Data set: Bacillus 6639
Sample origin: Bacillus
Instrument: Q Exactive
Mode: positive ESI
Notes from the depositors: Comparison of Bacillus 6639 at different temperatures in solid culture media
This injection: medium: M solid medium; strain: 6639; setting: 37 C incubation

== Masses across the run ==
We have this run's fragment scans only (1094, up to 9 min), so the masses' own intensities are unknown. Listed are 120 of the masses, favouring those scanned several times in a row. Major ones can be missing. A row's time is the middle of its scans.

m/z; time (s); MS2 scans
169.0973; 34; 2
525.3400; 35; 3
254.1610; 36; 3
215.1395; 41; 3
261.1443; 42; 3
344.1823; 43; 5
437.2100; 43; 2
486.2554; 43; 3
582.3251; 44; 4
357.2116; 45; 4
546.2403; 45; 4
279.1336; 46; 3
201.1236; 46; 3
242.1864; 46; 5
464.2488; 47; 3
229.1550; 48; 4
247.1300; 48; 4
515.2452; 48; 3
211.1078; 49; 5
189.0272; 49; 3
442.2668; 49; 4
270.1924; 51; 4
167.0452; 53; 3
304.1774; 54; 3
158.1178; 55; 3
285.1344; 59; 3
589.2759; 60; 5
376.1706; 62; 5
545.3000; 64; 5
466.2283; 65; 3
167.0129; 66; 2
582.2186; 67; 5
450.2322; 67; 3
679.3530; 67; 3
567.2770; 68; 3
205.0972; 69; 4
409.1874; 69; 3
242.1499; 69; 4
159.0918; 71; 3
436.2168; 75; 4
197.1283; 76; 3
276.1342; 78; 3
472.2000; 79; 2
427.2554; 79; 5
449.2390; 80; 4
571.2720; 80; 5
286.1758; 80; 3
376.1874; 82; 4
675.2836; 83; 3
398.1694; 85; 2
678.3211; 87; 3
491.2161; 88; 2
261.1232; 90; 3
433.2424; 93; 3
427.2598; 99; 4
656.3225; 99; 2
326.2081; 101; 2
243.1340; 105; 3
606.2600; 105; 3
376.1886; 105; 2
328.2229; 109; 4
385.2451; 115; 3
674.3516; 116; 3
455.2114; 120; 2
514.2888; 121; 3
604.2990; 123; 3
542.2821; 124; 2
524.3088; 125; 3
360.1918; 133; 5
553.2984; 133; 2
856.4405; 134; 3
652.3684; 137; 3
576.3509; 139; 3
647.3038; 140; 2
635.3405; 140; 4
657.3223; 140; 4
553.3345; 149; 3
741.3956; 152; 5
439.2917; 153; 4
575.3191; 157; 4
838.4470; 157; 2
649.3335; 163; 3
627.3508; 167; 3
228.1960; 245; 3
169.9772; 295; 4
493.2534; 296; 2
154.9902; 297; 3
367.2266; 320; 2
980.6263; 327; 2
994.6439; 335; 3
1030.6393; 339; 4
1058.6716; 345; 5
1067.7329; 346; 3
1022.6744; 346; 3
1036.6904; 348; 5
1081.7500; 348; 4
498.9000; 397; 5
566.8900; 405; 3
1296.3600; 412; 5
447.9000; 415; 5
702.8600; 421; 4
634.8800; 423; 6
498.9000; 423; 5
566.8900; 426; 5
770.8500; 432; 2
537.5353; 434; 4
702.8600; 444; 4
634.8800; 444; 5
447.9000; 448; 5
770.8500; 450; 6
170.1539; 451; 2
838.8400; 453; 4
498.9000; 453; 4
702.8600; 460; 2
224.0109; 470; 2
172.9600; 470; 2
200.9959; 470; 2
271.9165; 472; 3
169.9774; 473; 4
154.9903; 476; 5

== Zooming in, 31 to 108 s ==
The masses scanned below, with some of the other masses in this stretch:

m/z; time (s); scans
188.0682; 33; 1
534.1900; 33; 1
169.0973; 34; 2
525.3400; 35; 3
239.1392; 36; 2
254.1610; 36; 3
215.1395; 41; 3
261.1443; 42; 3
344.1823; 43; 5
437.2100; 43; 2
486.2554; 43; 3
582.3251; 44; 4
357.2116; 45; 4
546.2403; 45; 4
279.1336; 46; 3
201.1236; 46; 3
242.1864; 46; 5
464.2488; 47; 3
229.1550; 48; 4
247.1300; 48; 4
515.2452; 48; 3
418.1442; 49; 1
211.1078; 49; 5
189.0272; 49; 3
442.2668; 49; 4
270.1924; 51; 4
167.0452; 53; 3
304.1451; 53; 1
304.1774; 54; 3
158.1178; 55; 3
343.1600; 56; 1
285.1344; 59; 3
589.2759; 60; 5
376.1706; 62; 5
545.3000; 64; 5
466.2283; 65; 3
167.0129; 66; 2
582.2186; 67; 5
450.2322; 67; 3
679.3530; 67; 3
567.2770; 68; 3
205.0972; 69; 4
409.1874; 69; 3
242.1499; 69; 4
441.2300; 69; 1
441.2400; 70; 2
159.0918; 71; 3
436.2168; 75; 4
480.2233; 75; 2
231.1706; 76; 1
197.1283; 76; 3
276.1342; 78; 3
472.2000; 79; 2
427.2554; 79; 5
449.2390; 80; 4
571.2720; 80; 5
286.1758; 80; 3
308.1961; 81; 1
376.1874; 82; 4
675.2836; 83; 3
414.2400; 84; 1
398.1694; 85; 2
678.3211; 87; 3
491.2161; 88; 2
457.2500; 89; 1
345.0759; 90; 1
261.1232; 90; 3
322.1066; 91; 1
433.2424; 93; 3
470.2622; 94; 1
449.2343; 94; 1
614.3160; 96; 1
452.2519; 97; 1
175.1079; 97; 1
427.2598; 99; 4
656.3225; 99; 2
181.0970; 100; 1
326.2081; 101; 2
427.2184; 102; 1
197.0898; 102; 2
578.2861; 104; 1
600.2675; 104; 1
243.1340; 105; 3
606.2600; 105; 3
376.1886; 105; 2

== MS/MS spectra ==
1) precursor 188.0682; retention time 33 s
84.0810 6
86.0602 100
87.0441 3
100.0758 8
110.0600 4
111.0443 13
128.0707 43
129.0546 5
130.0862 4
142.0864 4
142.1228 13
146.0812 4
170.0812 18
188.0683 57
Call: Tentative formulas, best first: C9H11NNaO2+, score 0.10. By mass alone: 111.0443 C6H7O2+, 100.0758 C5H10NO+, 86.0602 C4H8NO+, 84.0810 C5H10N+.

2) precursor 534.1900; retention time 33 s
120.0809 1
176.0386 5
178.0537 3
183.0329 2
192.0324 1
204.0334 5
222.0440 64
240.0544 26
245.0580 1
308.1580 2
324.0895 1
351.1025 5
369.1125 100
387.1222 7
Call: Tentative formulas, best first: C25H32N3O8S+, score 0.10.

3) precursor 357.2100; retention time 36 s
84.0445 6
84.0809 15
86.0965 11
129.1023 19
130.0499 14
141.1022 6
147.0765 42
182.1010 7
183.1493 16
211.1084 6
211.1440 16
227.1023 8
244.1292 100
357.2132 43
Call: By mass alone: 147.0765 C5H11N2O3+, 130.0499 C5H8NO3+, 129.1023 C6H13N2O+, 86.0965 C5H12N+, 84.0809 C5H10N+, 84.0445 C4H6NO+. Possible markers: 84.0809 (lysine or pipecolate immonium).

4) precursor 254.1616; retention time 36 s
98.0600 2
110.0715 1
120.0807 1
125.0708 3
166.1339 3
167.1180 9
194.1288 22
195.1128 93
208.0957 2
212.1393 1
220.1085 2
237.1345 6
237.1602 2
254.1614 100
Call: [M+H]+ of C11H19N5O2; a weak lead is Verpacamide A, NC(N)=NCCCC1NC(=O)C2CCCN2C1=O or something close to it. Likely class: Carboxylic acids and derivatives.
Assigned peaks: m/z 167.1180 C9H15N2O+ (loss of C2H5N3O) | m/z 194.1288 C10H16N3O+ (loss of CH4N2O) | m/z 195.1128 C10H15N2O2+ (loss of CH5N3) | m/z 237.1345 C11H17N4O2+ (loss of NH3) | m/z 254.1614 precursor

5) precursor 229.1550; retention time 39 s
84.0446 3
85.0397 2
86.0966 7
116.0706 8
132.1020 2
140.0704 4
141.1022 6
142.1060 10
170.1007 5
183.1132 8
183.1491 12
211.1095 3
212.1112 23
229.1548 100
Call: The ion is C11H21N2O3+. Likely class: Carboxylic acids and derivatives. Possibly formed in the source.
Assigned peaks: m/z 84.0446 C4H6NO+ | m/z 85.0397 C3H5N2O+ | m/z 86.0966 C5H12N+ | m/z 116.0706 C5H10NO2+ | m/z 132.1020 C6H14NO2+ (loss of C5H7NO) | m/z 140.0704 C7H10NO2+ (loss of C4H11NO) | m/z 141.1022 C7H13N2O+ (loss of C4H8O2) | m/z 183.1132 C9H15N2O2+ (loss of C2H6O) | m/z 183.1491 C10H19N2O+ (loss of CH2O2) | m/z 229.1548 precursor

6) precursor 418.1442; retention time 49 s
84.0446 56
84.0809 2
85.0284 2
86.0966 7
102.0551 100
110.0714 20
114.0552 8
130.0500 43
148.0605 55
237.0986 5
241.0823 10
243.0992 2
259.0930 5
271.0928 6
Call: Ion C16H24N3O10+, likely [M+H]+ of C16H23N3O10; structure open.
Assigned peaks: m/z 84.0446 C4H6NO+ | m/z 86.0966 C5H12N+ | m/z 102.0551 C4H8NO2+ | m/z 110.0714 C5H8N3+ | m/z 114.0552 C5H8NO2+ | m/z 130.0500 C5H8NO3+ | m/z 148.0605 C5H10NO4+ | m/z 241.0823 C10H13N2O5+ | m/z 259.0930 C10H15N2O6+ | m/z 271.0928 C11H15N2O6+

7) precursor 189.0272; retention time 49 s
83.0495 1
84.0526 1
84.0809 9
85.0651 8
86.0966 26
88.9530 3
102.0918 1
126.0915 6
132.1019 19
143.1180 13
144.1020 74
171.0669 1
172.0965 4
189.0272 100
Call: The ion is C7H6N2NaO3+. Another ion of the same compound would help confirm this. Much of the strong signal is not assigned to this ion.

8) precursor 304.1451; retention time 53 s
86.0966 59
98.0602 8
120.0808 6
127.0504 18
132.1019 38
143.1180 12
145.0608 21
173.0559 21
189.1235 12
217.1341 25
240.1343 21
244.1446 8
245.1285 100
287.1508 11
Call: By mass alone: 145.0608 C5H9N2O3+, 143.1180 C7H15N2O+, 127.0504 C5H7N2O2+, 120.0808 C8H10N+, 98.0602 C5H8NO+, 86.0966 C5H12N+. Possible markers: 86.0966 (leucine or isoleucine immonium).

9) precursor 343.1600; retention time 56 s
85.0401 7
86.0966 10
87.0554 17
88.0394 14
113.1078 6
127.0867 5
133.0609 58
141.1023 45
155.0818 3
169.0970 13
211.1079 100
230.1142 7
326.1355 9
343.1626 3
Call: Ion C14H23N4O6+, likely [M+H]+ of C14H22N4O6; structure open.
Assigned peaks: m/z 85.0401 C3H5N2O+ | m/z 86.0966 C5H12N+ | m/z 87.0554 C3H7N2O+ | m/z 88.0394 C3H6NO2+ | m/z 113.1078 C6H13N2+ | m/z 127.0867 C6H11N2O+ | m/z 133.0609 C4H9N2O3+ | m/z 141.1023 C7H13N2O+ | m/z 169.0970 C8H13N2O2+ | m/z 211.1079 C10H15N2O3+ | m/z 230.1142 C9H16N3O4+ | m/z 326.1355 C14H20N3O6+ (loss of NH3) | m/z 343.1626 precursor

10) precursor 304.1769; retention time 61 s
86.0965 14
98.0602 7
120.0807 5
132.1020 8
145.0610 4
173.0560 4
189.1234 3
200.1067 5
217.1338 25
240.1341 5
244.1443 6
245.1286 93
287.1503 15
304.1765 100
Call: Likely N=C(N)NCCCC1NC(=O)C(Cc2ccccc2)NC1=O or a close isomer (C15H21N5O2, [M+H]+). Likely class: Carboxylic acids and derivatives.
Assigned peaks: m/z 86.0965 C5H12N+ | m/z 98.0602 C5H8NO+ | m/z 120.0807 C8H10N+ | m/z 132.1020 C6H14NO2+ | m/z 200.1067 C13H14NO+ | m/z 217.1338 C13H17N2O+ (loss of C2H5N3O) | m/z 244.1443 C14H18N3O+ (loss of CH4N2O) | m/z 245.1286 C14H17N2O2+ (loss of CH5N3) | m/z 287.1503 C15H19N4O2+ (loss of NH3) | m/z 304.1765 precursor

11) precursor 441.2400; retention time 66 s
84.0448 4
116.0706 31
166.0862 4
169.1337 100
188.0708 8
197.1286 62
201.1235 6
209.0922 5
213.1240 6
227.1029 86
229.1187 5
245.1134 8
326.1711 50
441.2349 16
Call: By mass alone: 169.1337 C9H17N2O+, 116.0706 C5H10NO2+.

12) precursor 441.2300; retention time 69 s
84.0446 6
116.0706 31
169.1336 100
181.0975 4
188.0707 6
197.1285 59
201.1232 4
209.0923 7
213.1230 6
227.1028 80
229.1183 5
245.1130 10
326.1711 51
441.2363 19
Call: By mass alone: 169.1336 C9H17N2O+, 116.0706 C5H10NO2+, 84.0446 C4H6NO+.

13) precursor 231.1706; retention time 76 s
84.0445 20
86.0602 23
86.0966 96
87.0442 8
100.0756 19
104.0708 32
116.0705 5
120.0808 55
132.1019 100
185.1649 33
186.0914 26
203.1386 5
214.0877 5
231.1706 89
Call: Ion C11H23N2O3+, likely [M+H]+ of C11H22N2O3; structure open. Likely class: Carboxylic acids and derivatives. This scan alone may not settle the call.
Assigned peaks: m/z 84.0445 C4H6NO+ | m/z 86.0602 C4H8NO+ | m/z 86.0966 C5H12N+ | m/z 87.0442 C4H7O2+ | m/z 100.0756 C5H10NO+ | m/z 104.0708 C4H10NO2+ | m/z 116.0705 C5H10NO2+ | m/z 120.0808 C8H10N+ | m/z 132.1019 C6H14NO2+ (loss of C5H9NO) | m/z 185.1649 C10H21N2O+ (loss of CH2O2) | m/z 203.1386 C9H19N2O3+ (loss of C2H4) | m/z 231.1706 precursor

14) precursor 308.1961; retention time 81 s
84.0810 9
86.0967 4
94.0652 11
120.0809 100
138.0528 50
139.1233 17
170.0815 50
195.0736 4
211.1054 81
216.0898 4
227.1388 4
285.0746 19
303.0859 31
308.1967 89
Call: By mass alone: 170.0815 C8H12NO3+, 139.1233 C8H15N2+, 120.0809 C8H10N+, 94.0652 C6H8N+, 84.0810 C5H10N+. Possible markers: 120.0809 (phenylalanine immonium).

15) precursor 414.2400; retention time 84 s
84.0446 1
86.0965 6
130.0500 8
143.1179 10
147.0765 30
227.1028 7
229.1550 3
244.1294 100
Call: Tentative formulas, best first: C23H32N3O4+, score 0.22. By mass alone: 147.0765 C5H11N2O3+, 143.1179 C7H15N2O+, 130.0500 C5H8NO3+, 86.0965 C5H12N+.

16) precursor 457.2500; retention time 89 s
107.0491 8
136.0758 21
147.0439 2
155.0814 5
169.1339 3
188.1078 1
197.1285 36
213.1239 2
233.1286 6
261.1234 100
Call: Tentative formulas, best first: C29H33N2O3+, score 0.18. By mass alone: 136.0758 C8H10NO+. Possible markers: 136.0758 (tyrosine immonium).

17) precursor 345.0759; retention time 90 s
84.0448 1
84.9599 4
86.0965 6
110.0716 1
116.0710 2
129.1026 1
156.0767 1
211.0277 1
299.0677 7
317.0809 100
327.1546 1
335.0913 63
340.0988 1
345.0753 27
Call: Tentative composition C21H13O5+.
Assigned peaks: m/z 317.0809 C20H13O4+ (loss of CO) | m/z 345.0753 precursor

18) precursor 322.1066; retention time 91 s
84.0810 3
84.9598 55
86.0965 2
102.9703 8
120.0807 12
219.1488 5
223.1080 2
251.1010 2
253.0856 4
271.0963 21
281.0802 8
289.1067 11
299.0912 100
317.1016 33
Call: Likely calcium adduct ion: CaC13H20N3O4+.

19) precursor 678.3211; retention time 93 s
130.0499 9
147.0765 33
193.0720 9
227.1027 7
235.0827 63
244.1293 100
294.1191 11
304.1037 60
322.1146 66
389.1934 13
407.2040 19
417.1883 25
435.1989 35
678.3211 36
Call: Tentative composition C29H44N9O10+. Likely class: Polypeptides.
Assigned peaks: m/z 130.0499 C5H8NO3+ | m/z 147.0765 C5H11N2O3+ | m/z 193.0720 C8H9N4O2+ | m/z 227.1027 C10H15N2O4+ | m/z 235.0827 C10H11N4O3+ | m/z 244.1293 C10H18N3O4+ | m/z 678.3211 precursor

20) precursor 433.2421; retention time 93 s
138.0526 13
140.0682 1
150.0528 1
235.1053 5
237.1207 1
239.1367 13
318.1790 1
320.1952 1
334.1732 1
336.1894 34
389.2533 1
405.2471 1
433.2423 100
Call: [M+Na]+ of C20H34N4O5; a weak lead is CC(C)C(N)C(=O)NC(C(=O)N1CCCC1C(=O)N1CCCC1C(=O)O)C(C)C or something close to it. Likely class: Polypeptides.
Assigned peaks: m/z 138.0526 C5H9NNaO2+ | m/z 235.1053 C10H16N2NaO3+ | m/z 239.1367 C10H20N2NaO3+ | m/z 336.1894 C15H27N3NaO4+ (loss of C5H7NO) | m/z 433.2423 precursor

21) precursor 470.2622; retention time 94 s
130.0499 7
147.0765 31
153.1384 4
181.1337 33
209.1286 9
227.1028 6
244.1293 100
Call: Tentative composition C21H36N5O7+. Another ion of the same compound would help confirm this.
Assigned peaks: m/z 130.0499 C5H8NO3+ | m/z 147.0765 C5H11N2O3+ | m/z 181.1337 C10H17N2O+ | m/z 209.1286 C11H17N2O2+ | m/z 227.1028 C10H15N2O4+ | m/z 244.1293 C10H18N3O4+

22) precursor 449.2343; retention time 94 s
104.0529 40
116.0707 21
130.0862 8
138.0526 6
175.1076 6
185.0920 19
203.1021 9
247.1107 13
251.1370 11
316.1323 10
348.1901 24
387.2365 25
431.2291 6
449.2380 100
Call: By mass alone: 130.0862 C6H12NO2+, 116.0707 C5H10NO2+.

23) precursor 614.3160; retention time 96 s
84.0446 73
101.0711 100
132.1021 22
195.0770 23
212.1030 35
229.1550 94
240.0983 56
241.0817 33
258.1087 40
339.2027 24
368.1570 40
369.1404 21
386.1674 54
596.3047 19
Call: Ion C26H44N7O10+, likely [M+H]+ of C26H43N7O10; structure open. Likely class: Polypeptides. This scan alone may not settle the call.
Assigned peaks: m/z 84.0446 C4H6NO+ | m/z 101.0711 C4H9N2O+ | m/z 132.1021 C6H14NO2+ | m/z 195.0770 C9H11N2O3+ | m/z 212.1030 C9H14N3O3+ | m/z 229.1550 C11H21N2O3+ | m/z 241.0817 C10H13N2O5+ | m/z 369.1404 C15H21N4O7+ | m/z 386.1674 C15H24N5O7+ | m/z 596.3047 C26H42N7O9+ (loss of H2O)

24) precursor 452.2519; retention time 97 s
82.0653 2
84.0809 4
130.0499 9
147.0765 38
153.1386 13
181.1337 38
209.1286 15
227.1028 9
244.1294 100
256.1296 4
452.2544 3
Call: Ion C21H34N5O6+, likely [M+H]+ of C21H33N5O6; structure open.
Assigned peaks: m/z 84.0809 C5H10N+ | m/z 130.0499 C5H8NO3+ | m/z 147.0765 C5H11N2O3+ | m/z 153.1386 C9H17N2+ | m/z 181.1337 C10H17N2O+ | m/z 209.1286 C11H17N2O2+ | m/z 227.1028 C10H15N2O4+ | m/z 244.1294 C10H18N3O4+ | m/z 256.1296 C11H18N3O4+ | m/z 452.2544 precursor

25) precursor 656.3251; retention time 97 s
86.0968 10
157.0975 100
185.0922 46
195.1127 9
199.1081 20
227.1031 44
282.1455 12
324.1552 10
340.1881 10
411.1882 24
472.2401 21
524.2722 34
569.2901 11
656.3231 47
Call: [M+H]+ of C28H45N7O11; a weak lead is CCC(C)C(NC(=O)C(CCC(=O)O)NC(=O)C1CCCN1C(=O)C1CCCN1C(=O)C(N)CO)C(=O)NC(CC(N)=O)C(=O)O or something close to it. Likely class: Polypeptides.
Assigned peaks: m/z 86.0968 C5H12N+ | m/z 157.0975 C7H13N2O2+ | m/z 185.0922 C8H13N2O3+ | m/z 195.1127 C10H15N2O2+ | m/z 199.1081 C9H15N2O3+ | m/z 324.1552 C15H22N3O5+ | m/z 472.2401 C20H34N5O8+ | m/z 524.2722 C24H38N5O8+ | m/z 656.3231 precursor
Structure candidates for C28H45N7O11 [M+H]+, most likely first: CCC(C)C(NC(=O)C(CCC(=O)O)NC(=O)C1CCCN1C(=O)C1CCCN1C(=O)C(N)CO)C(=O)NC(CC(N)=O)C(=O)O 28% | other 72%

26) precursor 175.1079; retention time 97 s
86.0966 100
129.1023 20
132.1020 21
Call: [M+H]+ of C7H14N2O3; a weak lead is 2-(carbamoylamino)-3-methylpentanoic acid, CCC(C)C(NC(N)=O)C(=O)O or something close to it. Likely class: Carboxylic acids and derivatives.
Assigned peaks: m/z 86.0966 C5H12N+ (loss of C2H3NO3) | m/z 129.1023 C6H13N2O+ (loss of CH2O2) | m/z 132.1020 C6H14NO2+ (loss of HNCO)
Structure candidates for C7H14N2O3 [M+H]+, most likely first: 2-(carbamoylamino)-3-methylpentanoic acid, CCC(C)C(NC(N)=O)C(=O)O 40% | CC(C)CC(NC(N)=O)C(=O)O 4% | other 56%

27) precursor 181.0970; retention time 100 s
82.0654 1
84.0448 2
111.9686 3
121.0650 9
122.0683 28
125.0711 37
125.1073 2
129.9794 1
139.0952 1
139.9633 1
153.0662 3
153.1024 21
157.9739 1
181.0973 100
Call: Tentative composition C9H13N2O2+. Possibly formed in the source.
Assigned peaks: m/z 84.0448 C4H6NO+ (loss of C5H7NO) | m/z 121.0650 C8H9O+ (loss of CH4N2O) | m/z 125.0711 C6H9N2O+ (loss of C3H4O) | m/z 125.1073 C7H13N2+ (loss of C2O2) | m/z 153.0662 C7H9N2O2+ (loss of C2H4) | m/z 153.1024 C8H13N2O+ (loss of CO) | m/z 181.0973 precursor

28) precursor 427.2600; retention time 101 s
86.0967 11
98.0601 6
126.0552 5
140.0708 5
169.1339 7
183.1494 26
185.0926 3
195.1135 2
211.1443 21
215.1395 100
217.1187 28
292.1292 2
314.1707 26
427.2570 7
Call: Tentative formulas, best first: C25H35N2O4+, score 0.25. By mass alone: 169.1339 C9H17N2O+, 140.0708 C7H10NO2+, 126.0552 C6H8NO2+, 98.0601 C5H8NO+, 86.0967 C5H12N+.

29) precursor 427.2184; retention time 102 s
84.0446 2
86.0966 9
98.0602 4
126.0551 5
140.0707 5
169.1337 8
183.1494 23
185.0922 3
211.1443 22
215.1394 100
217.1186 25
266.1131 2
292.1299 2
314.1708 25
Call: Ion C19H31N4O7+, likely [M+H]+ of C19H30N4O7; structure open. Another ion of the same compound would help confirm this.
Assigned peaks: m/z 86.0966 C5H12N+ | m/z 98.0602 C5H8NO+ | m/z 126.0551 C6H8NO2+ | m/z 140.0707 C7H10NO2+ | m/z 169.1337 C9H17N2O+ | m/z 183.1494 C10H19N2O+ | m/z 211.1443 C11H19N2O2+ | m/z 215.1394 C10H19N2O3+ | m/z 217.1186 C9H17N2O4+ | m/z 314.1708 C14H24N3O5+

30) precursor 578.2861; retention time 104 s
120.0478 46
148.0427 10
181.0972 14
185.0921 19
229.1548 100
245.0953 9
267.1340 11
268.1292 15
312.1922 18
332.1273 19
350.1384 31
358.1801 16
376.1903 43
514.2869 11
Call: Ion C24H44N5O9S+, likely [M+H]+ of C24H43N5O9S; structure open.
Assigned peaks: m/z 120.0478 C4H10NOS+ | m/z 148.0427 C5H10NO2S+ | m/z 181.0972 C9H13N2O2+ | m/z 185.0921 C8H13N2O3+ | m/z 229.1548 C11H21N2O3+ | m/z 267.1340 C13H19N2O4+ | m/z 268.1292 C12H18N3O4+ | m/z 312.1922 C15H26N3O4+ | m/z 332.1273 C13H22N3O5S+ | m/z 350.1384 C13H24N3O6S+ | m/z 358.1801 C16H28N3O4S+ | m/z 376.1903 C16H30N3O5S+ | m/z 514.2869 C23H40N5O8+ (loss of CH4OS)

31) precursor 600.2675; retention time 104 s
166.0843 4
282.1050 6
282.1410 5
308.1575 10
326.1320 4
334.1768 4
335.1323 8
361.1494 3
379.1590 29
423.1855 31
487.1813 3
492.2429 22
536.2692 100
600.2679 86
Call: Appears at about the same time as scan 30, and the two masses fit one molecule, C24H43N5O9S, as [M+H]+ there and [M+Na]+ here. The ion is then C24H43N5NaO9S+.
Assigned peaks: m/z 282.1410 C8H20N5O6+ | m/z 492.2429 C21H35N5NaO7+ | m/z 536.2692 C23H39N5NaO8+ (loss of CH4OS) | m/z 600.2679 precursor

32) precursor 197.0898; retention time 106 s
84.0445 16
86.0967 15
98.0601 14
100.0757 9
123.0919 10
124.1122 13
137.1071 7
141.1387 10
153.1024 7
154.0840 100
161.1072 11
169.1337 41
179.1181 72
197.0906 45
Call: Elutes with scan 26, and together they fit one molecule, C7H14N2O3, as [M+H]+ there and [M+Na]+ here. That would make the ion C7H14N2NaO3+.
Assigned peaks: m/z 84.0445 C4H6NO+ | m/z 86.0967 C5H12N+ | m/z 98.0601 C5H8NO+ (loss of C2H6NNaO2) | m/z 100.0757 C5H10NO+ (loss of C2H4NNaO2) | m/z 123.0919 C7H11N2+ | m/z 154.0840 C6H13NNaO2+ (loss of HNCO) | m/z 197.0906 precursor
Structure candidates for C7H14N2O3 [M+Na]+, most likely first: CC(C)CC(NC(N)=O)C(=O)O 17% | 2-(carbamoylamino)-3-methylpentanoic acid, CCC(C)C(NC(N)=O)C(=O)O 15% | other 68%

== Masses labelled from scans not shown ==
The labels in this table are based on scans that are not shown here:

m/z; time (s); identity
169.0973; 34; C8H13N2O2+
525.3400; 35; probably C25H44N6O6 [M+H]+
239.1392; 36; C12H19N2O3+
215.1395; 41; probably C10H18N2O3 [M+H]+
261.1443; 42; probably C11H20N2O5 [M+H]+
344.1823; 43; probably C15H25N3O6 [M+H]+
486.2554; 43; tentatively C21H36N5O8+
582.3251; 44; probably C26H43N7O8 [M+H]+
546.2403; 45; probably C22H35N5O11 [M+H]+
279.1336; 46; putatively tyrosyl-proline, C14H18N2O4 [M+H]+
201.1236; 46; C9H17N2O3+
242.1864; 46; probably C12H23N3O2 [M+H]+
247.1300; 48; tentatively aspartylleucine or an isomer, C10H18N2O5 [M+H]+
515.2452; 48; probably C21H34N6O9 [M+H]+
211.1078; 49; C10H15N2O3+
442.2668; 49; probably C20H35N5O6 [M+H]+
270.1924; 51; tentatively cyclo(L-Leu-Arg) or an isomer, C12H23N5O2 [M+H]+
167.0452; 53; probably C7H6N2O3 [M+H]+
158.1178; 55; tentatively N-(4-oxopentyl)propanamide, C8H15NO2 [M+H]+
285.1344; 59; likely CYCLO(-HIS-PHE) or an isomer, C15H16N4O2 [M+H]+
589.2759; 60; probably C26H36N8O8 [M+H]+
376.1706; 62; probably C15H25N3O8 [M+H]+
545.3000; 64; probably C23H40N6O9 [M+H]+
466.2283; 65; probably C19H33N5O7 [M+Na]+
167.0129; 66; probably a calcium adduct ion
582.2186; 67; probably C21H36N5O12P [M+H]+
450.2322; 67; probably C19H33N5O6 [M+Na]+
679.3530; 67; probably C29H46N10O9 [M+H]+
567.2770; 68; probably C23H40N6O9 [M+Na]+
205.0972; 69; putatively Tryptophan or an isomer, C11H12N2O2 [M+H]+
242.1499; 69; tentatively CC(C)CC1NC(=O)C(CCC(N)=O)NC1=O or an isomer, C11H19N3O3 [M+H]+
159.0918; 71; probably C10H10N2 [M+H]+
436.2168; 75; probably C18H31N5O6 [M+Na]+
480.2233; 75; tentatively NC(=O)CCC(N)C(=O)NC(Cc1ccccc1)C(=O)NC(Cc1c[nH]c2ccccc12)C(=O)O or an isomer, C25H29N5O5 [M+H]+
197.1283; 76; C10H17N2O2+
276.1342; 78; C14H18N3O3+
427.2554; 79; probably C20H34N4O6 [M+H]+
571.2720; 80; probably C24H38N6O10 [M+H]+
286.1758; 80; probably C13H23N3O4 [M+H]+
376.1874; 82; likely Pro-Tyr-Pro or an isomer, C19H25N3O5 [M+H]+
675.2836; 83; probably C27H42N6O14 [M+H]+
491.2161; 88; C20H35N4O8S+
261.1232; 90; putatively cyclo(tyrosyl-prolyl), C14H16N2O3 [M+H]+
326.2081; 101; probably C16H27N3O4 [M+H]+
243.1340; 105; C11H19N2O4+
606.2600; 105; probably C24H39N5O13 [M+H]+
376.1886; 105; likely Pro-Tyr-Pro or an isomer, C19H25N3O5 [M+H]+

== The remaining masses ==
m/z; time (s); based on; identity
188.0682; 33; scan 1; unknown
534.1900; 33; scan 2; unknown
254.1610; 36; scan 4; tentatively Verpacamide A or an isomer, C11H19N5O2 [M+H]+
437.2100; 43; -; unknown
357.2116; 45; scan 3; unknown
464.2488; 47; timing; probably [M+Na]+ of the molecule that gives 442.2668 (C20H35N5O6)
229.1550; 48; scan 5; C11H21N2O3+
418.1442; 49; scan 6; probably C16H23N3O10 [M+H]+
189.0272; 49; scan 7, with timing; probably [M+Na]+ of the molecule that gives 167.0452 (C7H6N2O3)
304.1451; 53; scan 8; unknown
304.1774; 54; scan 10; likely N=C(N)NCCCC1NC(=O)C(Cc2ccccc2)NC1=O or an isomer, C15H21N5O2 [M+H]+
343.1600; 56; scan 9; probably C14H22N4O6 [M+H]+
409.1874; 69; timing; probably [2M+H]+ of the molecule that gives 205.0972 (putatively Tryptophan or an isomer)
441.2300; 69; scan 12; unknown
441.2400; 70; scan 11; unknown
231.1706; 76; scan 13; probably C11H22N2O3 [M+H]+
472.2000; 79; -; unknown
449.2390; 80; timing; probably [M+Na]+ of the molecule that gives 427.2554 (C20H34N4O6)
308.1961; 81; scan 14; unknown
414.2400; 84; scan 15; unknown
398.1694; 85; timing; probably [M+Na]+ of the molecule that gives 376.1874 (likely Pro-Tyr-Pro or an isomer)
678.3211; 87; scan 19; tentatively C29H44N9O10+
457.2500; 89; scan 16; unknown
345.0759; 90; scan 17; tentatively C21H13O5+
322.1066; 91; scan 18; probably a calcium adduct ion
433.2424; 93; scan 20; tentatively CC(C)C(N)C(=O)NC(C(=O)N1CCCC1C(=O)N1CCCC1C(=O)O)C(C)C or an isomer, C20H34N4O5 [M+Na]+
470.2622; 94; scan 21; tentatively C21H36N5O7+
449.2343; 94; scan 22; unknown
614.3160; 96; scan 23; probably C26H43N7O10 [M+H]+
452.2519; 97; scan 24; probably C21H33N5O6 [M+H]+
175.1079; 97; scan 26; tentatively 2-(carbamoylamino)-3-methylpentanoic acid or an isomer, C7H14N2O3 [M+H]+
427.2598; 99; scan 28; unknown
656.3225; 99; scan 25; tentatively CCC(C)C(NC(=O)C(CCC(=O)O)NC(=O)C1CCCN1C(=O)C1CCCN1C(=O)C(N)CO)C(=O)NC(CC(N)=O)C(=O)O or an isomer, C28H45N7O11 [M+H]+
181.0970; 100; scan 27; tentatively C9H13N2O2+
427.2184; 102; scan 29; probably C19H30N4O7 [M+H]+
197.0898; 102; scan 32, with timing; probably [M+Na]+ of the molecule that gives 175.1079 (tentatively 2-(carbamoylamino)-3-methylpentanoic acid or an isomer)
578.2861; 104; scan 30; probably C24H43N5O9S [M+H]+
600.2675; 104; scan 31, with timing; probably [M+Na]+ of the molecule that gives 578.2861 (C24H43N5O9S)

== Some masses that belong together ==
- At 49 s, 2 masses probably come from one molecule, C20H35N5O6: 442.2668 [M+H]+ and 464.2488 [M+Na]+.
- At 53 s, 2 masses probably come from one molecule, C7H6N2O3: 167.0452 [M+H]+ and 189.0272 [M+Na]+.
- At 69 s, 2 masses probably come from one molecule, putatively Tryptophan or an isomer (C11H12N2O2): 205.0972 [M+H]+ and 409.1874 [2M+H]+.
- At 79 s, 2 masses probably come from one molecule, C20H34N4O6: 427.2554 [M+H]+ and 449.2390 [M+Na]+.
- At 82 s, 2 masses probably come from one molecule, likely Pro-Tyr-Pro or an isomer (C19H25N3O5): 376.1874 [M+H]+ and 398.1694 [M+Na]+.
- At 97 s, 2 masses probably come from one molecule, tentatively 2-(carbamoylamino)-3-methylpentanoic acid or an isomer (C7H14N2O3): 175.1079 [M+H]+ and 197.0898 [M+Na]+.
- At 104 s, 2 masses probably come from one molecule, C24H43N5O9S: 578.2861 [M+H]+ and 600.2675 [M+Na]+.